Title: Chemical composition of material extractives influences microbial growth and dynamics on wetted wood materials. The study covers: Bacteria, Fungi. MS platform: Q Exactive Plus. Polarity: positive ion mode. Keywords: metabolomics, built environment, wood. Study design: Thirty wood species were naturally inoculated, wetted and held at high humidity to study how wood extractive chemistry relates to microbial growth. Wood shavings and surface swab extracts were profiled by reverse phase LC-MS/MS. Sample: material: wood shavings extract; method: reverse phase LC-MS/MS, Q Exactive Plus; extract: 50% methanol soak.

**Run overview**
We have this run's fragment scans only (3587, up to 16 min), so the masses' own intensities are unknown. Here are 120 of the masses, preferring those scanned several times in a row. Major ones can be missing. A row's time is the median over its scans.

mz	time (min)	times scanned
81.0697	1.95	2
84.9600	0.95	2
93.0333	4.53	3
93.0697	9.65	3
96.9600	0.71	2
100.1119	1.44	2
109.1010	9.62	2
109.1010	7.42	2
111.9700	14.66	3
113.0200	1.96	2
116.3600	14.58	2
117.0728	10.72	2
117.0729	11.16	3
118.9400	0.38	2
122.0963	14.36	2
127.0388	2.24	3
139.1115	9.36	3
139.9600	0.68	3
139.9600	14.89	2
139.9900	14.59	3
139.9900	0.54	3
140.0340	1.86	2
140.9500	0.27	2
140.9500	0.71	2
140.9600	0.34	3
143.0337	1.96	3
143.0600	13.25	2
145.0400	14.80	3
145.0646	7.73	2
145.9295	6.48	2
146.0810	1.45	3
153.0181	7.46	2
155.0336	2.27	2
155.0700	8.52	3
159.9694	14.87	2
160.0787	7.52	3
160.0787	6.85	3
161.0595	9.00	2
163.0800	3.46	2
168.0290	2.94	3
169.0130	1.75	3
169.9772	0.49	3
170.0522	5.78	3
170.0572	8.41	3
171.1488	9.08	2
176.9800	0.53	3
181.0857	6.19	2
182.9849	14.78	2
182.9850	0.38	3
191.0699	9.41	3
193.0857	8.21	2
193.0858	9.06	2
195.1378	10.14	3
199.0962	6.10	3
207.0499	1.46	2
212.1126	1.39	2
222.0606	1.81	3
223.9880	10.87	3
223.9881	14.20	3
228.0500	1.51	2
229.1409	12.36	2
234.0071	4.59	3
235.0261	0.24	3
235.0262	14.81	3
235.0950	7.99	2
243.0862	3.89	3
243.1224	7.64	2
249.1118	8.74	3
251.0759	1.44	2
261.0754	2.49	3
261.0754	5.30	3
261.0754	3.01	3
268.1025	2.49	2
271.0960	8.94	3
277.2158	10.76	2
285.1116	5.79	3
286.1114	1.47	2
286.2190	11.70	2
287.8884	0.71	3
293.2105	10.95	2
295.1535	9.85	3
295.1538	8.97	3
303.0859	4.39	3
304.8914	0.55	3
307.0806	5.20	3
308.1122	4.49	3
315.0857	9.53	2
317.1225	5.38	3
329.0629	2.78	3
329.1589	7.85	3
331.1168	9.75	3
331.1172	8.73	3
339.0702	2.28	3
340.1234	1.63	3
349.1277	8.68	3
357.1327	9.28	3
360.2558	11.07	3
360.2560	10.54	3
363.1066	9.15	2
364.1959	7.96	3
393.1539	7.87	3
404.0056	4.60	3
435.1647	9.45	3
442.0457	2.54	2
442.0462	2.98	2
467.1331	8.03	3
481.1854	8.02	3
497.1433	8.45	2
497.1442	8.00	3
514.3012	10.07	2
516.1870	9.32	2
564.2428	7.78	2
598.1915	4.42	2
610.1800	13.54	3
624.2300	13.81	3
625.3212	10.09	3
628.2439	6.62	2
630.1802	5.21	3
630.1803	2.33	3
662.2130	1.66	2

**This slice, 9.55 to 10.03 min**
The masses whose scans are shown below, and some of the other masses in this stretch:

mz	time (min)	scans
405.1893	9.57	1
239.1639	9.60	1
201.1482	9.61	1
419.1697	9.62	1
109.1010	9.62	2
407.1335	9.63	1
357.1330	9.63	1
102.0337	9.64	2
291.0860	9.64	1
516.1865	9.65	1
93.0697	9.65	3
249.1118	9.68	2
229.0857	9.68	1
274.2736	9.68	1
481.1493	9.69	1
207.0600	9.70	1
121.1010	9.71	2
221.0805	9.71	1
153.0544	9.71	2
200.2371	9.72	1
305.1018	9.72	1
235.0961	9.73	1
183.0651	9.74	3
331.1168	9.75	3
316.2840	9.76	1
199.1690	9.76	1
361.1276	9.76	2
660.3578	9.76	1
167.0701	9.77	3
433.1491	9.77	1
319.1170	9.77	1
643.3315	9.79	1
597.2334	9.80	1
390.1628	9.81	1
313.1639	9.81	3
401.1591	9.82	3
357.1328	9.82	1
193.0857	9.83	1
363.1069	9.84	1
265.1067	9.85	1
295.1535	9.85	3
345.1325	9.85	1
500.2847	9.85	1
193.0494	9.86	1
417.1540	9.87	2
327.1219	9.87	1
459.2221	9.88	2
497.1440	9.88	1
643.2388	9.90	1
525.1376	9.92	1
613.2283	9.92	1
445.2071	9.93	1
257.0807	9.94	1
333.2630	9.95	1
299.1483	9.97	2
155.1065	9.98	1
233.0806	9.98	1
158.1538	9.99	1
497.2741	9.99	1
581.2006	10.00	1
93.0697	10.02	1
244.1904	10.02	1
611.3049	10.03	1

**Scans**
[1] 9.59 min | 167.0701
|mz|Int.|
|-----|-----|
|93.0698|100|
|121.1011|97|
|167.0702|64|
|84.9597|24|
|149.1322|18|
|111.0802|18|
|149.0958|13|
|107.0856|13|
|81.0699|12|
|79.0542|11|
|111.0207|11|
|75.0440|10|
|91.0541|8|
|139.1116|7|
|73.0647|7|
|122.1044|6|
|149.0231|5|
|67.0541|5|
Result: Precursor loses C2H2O3 to 93.0698, C3H2O3 to 81.0699. The ion is C9H11O3+.

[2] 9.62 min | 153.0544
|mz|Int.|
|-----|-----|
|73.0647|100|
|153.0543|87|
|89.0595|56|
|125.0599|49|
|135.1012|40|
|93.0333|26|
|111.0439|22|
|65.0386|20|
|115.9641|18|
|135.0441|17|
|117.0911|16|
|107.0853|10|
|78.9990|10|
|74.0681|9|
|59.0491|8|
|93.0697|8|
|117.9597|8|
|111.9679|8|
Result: Precursor loses H2O to 135.0441, CO to 125.0599, C2H2O to 111.0439, C2H4O2 to 93.0333. The ion is C8H9O3+.

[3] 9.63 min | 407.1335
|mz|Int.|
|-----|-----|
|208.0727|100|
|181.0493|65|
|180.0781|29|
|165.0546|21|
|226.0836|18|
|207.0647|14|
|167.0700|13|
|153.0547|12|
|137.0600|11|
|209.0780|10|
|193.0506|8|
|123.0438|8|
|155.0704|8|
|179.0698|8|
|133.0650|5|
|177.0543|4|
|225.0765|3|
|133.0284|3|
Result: Peaks explained: 207.0647 C11H11O4+, 181.0493 C9H9O4+, 167.0700 C9H11O3+, 165.0546 C9H9O3+. C20H23O9+; most likely C20H22O9 as [M+H]+. No structure assigned.
Possible structures for C20H22O9 [M+H]+ (probability):
- 13% COc1cc(C(=O)C(CO)Oc2c(OC)cc(C=O)cc2OC)cc(OC)c1O (in silico)
- 87% none of these

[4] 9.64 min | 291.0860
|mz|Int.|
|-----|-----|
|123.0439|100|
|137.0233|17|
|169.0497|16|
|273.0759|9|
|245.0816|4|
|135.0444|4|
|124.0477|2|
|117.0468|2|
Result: C15H15O6+; most likely C15H14O6 as [M+H]+. No structure assigned.
Possible structures for C15H14O6 [M+H]+ (probability):
- 20% 3,4,2',4',alpha-Pentahydroxydihydrochalcone, O=C(c1ccc(O)cc1O)C(O)Cc1ccc(O)c(O)c1
- 80% none of these

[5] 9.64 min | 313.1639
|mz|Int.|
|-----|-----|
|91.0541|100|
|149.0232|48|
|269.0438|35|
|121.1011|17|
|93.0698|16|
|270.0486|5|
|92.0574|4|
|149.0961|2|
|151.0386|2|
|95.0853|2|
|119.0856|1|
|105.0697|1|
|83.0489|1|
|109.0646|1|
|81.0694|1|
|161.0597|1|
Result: C16H25O6+; most likely C16H24O6 as [M+H]+. No structure assigned.

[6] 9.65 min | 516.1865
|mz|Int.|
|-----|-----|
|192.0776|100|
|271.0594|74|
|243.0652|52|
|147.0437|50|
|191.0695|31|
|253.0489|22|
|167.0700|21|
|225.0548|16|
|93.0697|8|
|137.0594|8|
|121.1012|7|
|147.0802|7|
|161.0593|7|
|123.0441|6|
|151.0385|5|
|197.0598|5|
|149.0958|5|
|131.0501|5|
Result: Low-mass fragments fit 123.0441 C7H7O2+, 121.1012 C9H13+, 93.0697 C7H9+. Formula candidates: C26H30NO10+ 0.76; C27H34NO5S2+ 0.10. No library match.

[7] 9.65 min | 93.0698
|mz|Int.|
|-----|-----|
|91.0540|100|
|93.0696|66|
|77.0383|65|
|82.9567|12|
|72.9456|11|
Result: The ion is C7H9+.

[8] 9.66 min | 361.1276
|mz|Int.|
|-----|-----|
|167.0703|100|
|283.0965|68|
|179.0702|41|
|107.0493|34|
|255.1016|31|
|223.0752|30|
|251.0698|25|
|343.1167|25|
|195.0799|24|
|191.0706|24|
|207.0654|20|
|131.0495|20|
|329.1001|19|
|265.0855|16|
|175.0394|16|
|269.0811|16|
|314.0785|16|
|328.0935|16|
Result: C19H21O7+; most likely C19H20O7 as [M+H]+. No structure assigned.

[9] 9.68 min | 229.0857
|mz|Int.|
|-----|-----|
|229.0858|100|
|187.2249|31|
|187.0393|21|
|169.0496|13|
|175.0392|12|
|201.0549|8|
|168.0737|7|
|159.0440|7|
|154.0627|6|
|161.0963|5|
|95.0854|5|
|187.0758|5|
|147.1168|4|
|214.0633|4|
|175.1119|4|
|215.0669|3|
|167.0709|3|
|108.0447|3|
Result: Precursor loses C2H4 to 201.0549, C2H2O to 187.0758, C3H6 to 187.0393. Assigned product ions: 187.0393 C11H7O3+, 175.0392 C10H7O3+. C14H13O3+; most likely C14H12O3 as [M+H]+. No structure assigned.

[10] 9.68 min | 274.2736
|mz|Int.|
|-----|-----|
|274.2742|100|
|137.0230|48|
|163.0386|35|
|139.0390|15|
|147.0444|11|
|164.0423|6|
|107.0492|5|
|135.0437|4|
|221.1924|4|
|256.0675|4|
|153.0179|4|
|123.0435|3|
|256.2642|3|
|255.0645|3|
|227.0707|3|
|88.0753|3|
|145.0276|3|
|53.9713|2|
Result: Tentative composition C16H36NO2+.

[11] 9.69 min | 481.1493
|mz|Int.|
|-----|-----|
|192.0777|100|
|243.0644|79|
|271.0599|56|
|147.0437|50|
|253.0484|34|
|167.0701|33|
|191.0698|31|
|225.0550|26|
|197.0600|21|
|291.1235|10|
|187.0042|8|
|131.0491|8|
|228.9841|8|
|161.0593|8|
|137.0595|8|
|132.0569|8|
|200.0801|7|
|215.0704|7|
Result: Formula candidates: C26H25O9+ 0.89. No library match.

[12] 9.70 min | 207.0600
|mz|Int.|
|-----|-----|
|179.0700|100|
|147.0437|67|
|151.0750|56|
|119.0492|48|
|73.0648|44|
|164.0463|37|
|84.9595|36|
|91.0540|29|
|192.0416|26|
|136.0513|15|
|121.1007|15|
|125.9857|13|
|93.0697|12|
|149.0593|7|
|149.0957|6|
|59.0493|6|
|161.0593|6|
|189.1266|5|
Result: Reads as calcium adduct ion (CaC6H17NO2S+).

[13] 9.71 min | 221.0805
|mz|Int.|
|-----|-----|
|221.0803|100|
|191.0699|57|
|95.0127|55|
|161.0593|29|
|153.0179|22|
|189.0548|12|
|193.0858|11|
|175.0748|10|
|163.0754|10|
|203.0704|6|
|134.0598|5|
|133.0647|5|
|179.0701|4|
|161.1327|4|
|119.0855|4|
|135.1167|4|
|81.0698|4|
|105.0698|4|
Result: Assigned product ions: 191.0699 C11H11O3+, 161.0593 C10H9O2+, 95.0127 C5H3O2+. The ion is C12H13O4+.

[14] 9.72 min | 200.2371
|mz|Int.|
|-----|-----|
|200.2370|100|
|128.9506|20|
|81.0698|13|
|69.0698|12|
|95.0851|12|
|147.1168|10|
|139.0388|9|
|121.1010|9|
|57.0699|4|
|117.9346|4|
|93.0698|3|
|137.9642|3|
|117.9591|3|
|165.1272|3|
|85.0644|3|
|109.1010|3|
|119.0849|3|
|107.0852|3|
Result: Fragments: 69.0698 C5H9+, 57.0699 C4H9+. The ion is C13H30N+.

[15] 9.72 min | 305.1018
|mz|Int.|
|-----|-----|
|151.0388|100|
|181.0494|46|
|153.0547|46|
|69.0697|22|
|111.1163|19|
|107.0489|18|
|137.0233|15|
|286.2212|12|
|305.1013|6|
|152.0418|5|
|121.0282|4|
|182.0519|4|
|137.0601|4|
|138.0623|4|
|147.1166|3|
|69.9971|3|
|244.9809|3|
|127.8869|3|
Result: C16H17O6+; most likely C16H16O6 as [M+H]+. No structure assigned.

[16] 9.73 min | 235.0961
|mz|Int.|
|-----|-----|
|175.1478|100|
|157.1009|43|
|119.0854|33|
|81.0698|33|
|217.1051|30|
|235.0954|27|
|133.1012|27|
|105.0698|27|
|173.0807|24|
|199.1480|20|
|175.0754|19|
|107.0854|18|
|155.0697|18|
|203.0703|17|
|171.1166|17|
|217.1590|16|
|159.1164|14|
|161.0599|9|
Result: Precursor loses CH4O to 203.0703, C2H4O2 to 175.0754. Fragments: 175.0754 C11H11O2+, 157.1009 C12H13+, 133.1012 C10H13+, 119.0854 C9H11+, 105.0698 C8H9+, 81.0698 C6H9+. C13H15O4+; most likely C13H14O4 as [M+H]+. No structure assigned.

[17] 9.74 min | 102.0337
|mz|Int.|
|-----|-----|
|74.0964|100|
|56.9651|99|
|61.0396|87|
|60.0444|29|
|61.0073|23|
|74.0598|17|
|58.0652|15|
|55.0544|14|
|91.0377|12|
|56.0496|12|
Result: No confident formula. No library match.

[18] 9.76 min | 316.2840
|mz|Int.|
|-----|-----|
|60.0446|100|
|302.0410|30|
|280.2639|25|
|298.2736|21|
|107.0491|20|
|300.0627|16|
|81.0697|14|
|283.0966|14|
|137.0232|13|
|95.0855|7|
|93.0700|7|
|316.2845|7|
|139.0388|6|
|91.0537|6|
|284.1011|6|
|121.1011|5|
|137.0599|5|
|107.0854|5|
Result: C18H38NO3+; most likely C18H37NO3 as [M+H]+. No structure assigned.

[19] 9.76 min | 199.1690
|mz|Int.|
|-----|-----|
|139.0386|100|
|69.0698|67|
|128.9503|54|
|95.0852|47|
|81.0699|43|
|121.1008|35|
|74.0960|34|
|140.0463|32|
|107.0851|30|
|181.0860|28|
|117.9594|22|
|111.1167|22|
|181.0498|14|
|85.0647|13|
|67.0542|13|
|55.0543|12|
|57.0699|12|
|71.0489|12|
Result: Peaks explained: 121.1008 C9H13+, 95.0852 C7H11+, 81.0699 C6H9+, 69.0698 C5H9+. The ion is C12H23O2+.

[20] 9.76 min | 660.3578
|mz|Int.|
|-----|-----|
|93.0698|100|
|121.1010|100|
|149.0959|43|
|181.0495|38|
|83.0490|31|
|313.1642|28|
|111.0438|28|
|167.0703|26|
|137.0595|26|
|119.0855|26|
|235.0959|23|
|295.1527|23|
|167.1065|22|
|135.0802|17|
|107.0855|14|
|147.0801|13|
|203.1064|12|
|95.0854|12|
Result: Assigned ions: 181.0495 C9H9O4+, 149.0959 C10H13O+, 121.1010 C9H13+, 93.0698 C7H9+. Tentative composition C32H54NO13+.

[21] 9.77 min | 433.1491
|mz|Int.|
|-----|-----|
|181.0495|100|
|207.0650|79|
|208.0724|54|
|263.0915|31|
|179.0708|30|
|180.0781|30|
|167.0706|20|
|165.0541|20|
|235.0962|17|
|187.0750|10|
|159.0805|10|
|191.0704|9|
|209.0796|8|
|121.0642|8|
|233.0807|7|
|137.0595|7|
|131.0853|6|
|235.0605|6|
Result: C22H25O9+; most likely C22H24O9 as [M+H]+. No structure assigned.
Possible structures for C22H24O9 [M+H]+ (probability):
- 16% COc1cc(C(=O)C(CO)Oc2c(OC)cc(C=CC=O)cc2OC)cc(OC)c1O (in silico)
- 6% COc1cc(C(C)=O)ccc1OC(CO)C(=O)c1cc(OC)c(OC(C)=O)c(OC)c1
- 78% none of these

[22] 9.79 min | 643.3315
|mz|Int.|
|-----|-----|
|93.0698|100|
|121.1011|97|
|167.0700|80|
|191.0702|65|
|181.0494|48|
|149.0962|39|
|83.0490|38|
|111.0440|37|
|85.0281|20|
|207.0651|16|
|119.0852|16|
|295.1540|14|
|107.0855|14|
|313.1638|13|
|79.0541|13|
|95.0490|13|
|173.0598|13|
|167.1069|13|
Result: C32H51O13+; most likely C32H50O13 as [M+H]+. No structure assigned.

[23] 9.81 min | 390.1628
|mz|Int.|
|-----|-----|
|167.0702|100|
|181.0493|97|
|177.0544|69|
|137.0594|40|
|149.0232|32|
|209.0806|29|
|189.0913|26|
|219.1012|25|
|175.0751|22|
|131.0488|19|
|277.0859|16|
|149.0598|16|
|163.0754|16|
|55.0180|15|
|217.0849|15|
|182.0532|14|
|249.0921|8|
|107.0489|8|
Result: Low-mass fragments fit 107.0489 C7H7O+, 55.0180 C3H3O+. No confident formula. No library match.

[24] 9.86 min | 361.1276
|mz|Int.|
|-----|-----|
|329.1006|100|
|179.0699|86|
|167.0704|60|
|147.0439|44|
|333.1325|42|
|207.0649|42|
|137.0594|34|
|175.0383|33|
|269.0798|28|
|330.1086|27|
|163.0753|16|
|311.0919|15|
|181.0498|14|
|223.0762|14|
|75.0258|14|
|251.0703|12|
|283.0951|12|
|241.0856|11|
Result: The ion is C19H21O7+.

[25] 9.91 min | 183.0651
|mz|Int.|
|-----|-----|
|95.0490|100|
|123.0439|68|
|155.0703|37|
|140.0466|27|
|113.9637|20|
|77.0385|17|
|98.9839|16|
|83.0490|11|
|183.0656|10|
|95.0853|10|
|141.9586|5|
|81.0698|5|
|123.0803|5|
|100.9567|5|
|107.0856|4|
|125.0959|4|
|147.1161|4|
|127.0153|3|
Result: Neutral losses: CO (carbon monoxide) to 155.0703. Marker ions: 77.0385 phenyl. Tentative: Syringaldehyde (C9H10O4, [M+H]+), COc1cc(C=O)cc(OC)c1O, or a close isomer. Belongs to Benzenoids > Phenols.

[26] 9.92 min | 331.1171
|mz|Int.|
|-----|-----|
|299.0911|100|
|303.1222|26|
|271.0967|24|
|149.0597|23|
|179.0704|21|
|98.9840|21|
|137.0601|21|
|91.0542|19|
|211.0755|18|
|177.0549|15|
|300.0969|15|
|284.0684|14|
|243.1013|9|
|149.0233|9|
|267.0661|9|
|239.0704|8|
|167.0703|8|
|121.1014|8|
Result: C18H19O6+; most likely C18H18O6 as [M+H]+. No structure assigned.

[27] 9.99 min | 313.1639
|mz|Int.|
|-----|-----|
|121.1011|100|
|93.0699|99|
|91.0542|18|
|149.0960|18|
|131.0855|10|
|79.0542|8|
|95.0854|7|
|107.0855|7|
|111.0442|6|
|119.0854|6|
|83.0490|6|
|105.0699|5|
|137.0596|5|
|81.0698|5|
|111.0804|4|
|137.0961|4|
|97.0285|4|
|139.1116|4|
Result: Fragments: 149.0960 C10H13O+, 121.1011 C9H13+, 93.0699 C7H9+, 91.0542 C7H7+. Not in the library, but it fragments like [(2S,3R,4S,5S,6R)-3,4,5-trihydroxy-6-(hydroxymethyl)oxan-2-yl] (2E,6E)-8-hydroxy-2,6-dimethylocta-2,6-dienoate (CC(=CCO)CCC=C(C)C(=O)OC1OC(CO)C(O)C(O)C1O) offset by -34.0055 = -H2O2. Likely C16H24O6, observed as [M+H]+. The formula is firmer than the structure.

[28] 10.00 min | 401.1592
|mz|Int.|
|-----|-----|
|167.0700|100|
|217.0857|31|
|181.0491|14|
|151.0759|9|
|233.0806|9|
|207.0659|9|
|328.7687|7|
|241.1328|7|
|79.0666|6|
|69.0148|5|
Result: Fragments: 217.0857 C13H13O3+, 167.0700 C9H11O3+. Tentative composition C22H25O7+.

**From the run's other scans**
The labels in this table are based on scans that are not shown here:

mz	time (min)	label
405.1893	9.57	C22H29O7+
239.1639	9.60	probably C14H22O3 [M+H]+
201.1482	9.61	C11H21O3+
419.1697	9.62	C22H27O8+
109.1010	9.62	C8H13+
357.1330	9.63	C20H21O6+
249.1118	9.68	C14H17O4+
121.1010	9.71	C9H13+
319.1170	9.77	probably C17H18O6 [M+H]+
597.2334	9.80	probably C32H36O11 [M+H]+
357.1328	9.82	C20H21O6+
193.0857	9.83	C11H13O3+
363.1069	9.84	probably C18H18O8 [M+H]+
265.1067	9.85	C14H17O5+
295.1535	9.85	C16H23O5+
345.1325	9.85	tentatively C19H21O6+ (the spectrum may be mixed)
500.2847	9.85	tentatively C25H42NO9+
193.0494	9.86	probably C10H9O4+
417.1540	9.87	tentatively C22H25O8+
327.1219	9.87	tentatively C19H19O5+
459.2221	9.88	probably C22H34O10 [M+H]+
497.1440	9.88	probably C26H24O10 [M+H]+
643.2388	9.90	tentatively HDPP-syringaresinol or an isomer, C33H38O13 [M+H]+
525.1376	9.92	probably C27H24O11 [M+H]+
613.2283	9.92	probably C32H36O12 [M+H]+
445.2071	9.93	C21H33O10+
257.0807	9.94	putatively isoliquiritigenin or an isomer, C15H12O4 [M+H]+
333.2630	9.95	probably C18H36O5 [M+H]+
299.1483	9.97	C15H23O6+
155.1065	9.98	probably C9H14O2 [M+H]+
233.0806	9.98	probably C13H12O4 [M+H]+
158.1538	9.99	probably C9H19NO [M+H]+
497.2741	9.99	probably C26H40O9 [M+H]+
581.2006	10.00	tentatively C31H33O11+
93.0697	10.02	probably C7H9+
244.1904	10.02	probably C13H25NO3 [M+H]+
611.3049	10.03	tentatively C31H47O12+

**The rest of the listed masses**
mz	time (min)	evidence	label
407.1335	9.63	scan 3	probably C20H22O9 [M+H]+
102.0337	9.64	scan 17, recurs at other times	unknown (perhaps background, or a peak's tail)
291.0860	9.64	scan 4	probably C15H14O6 [M+H]+
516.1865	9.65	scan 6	unknown
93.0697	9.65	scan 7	probably C7H9+
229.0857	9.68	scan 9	probably C14H12O3 [M+H]+
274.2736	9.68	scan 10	tentatively C16H36NO2+
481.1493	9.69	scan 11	unknown
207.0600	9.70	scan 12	probably a calcium adduct ion
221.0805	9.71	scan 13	C12H13O4+
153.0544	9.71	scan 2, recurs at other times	probably C8H9O3+ (perhaps background, or a peak's tail)
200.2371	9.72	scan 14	probably C13H30N+
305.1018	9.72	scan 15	probably C16H16O6 [M+H]+
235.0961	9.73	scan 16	probably C13H14O4 [M+H]+
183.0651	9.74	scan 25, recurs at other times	tentatively Syringaldehyde or an isomer, C9H10O4 [M+H]+ (perhaps background, or a peak's tail)
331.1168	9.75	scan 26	probably C18H18O6 [M+H]+
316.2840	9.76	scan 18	probably C18H37NO3 [M+H]+
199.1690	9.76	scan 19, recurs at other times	C12H23O2+ (perhaps background, or a peak's tail)
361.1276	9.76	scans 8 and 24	probably C19H20O7 [M+H]+
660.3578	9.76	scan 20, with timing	probably [M+NH4]+ of the molecule that gives 643.3315 (C32H50O13)
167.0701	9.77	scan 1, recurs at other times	probably C9H11O3+ (perhaps background, or a peak's tail)
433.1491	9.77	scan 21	probably C22H24O9 [M+H]+
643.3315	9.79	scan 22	probably C32H50O13 [M+H]+
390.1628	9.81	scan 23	unknown
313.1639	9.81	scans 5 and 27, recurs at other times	probably C16H24O6 [M+H]+ (perhaps background, or a peak's tail)
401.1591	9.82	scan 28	tentatively C22H25O7+

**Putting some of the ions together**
- At 9.79 min, 2 masses probably come from one molecule, C32H50O13: 643.3315 [M+H]+ and 660.3578 [M+NH4]+.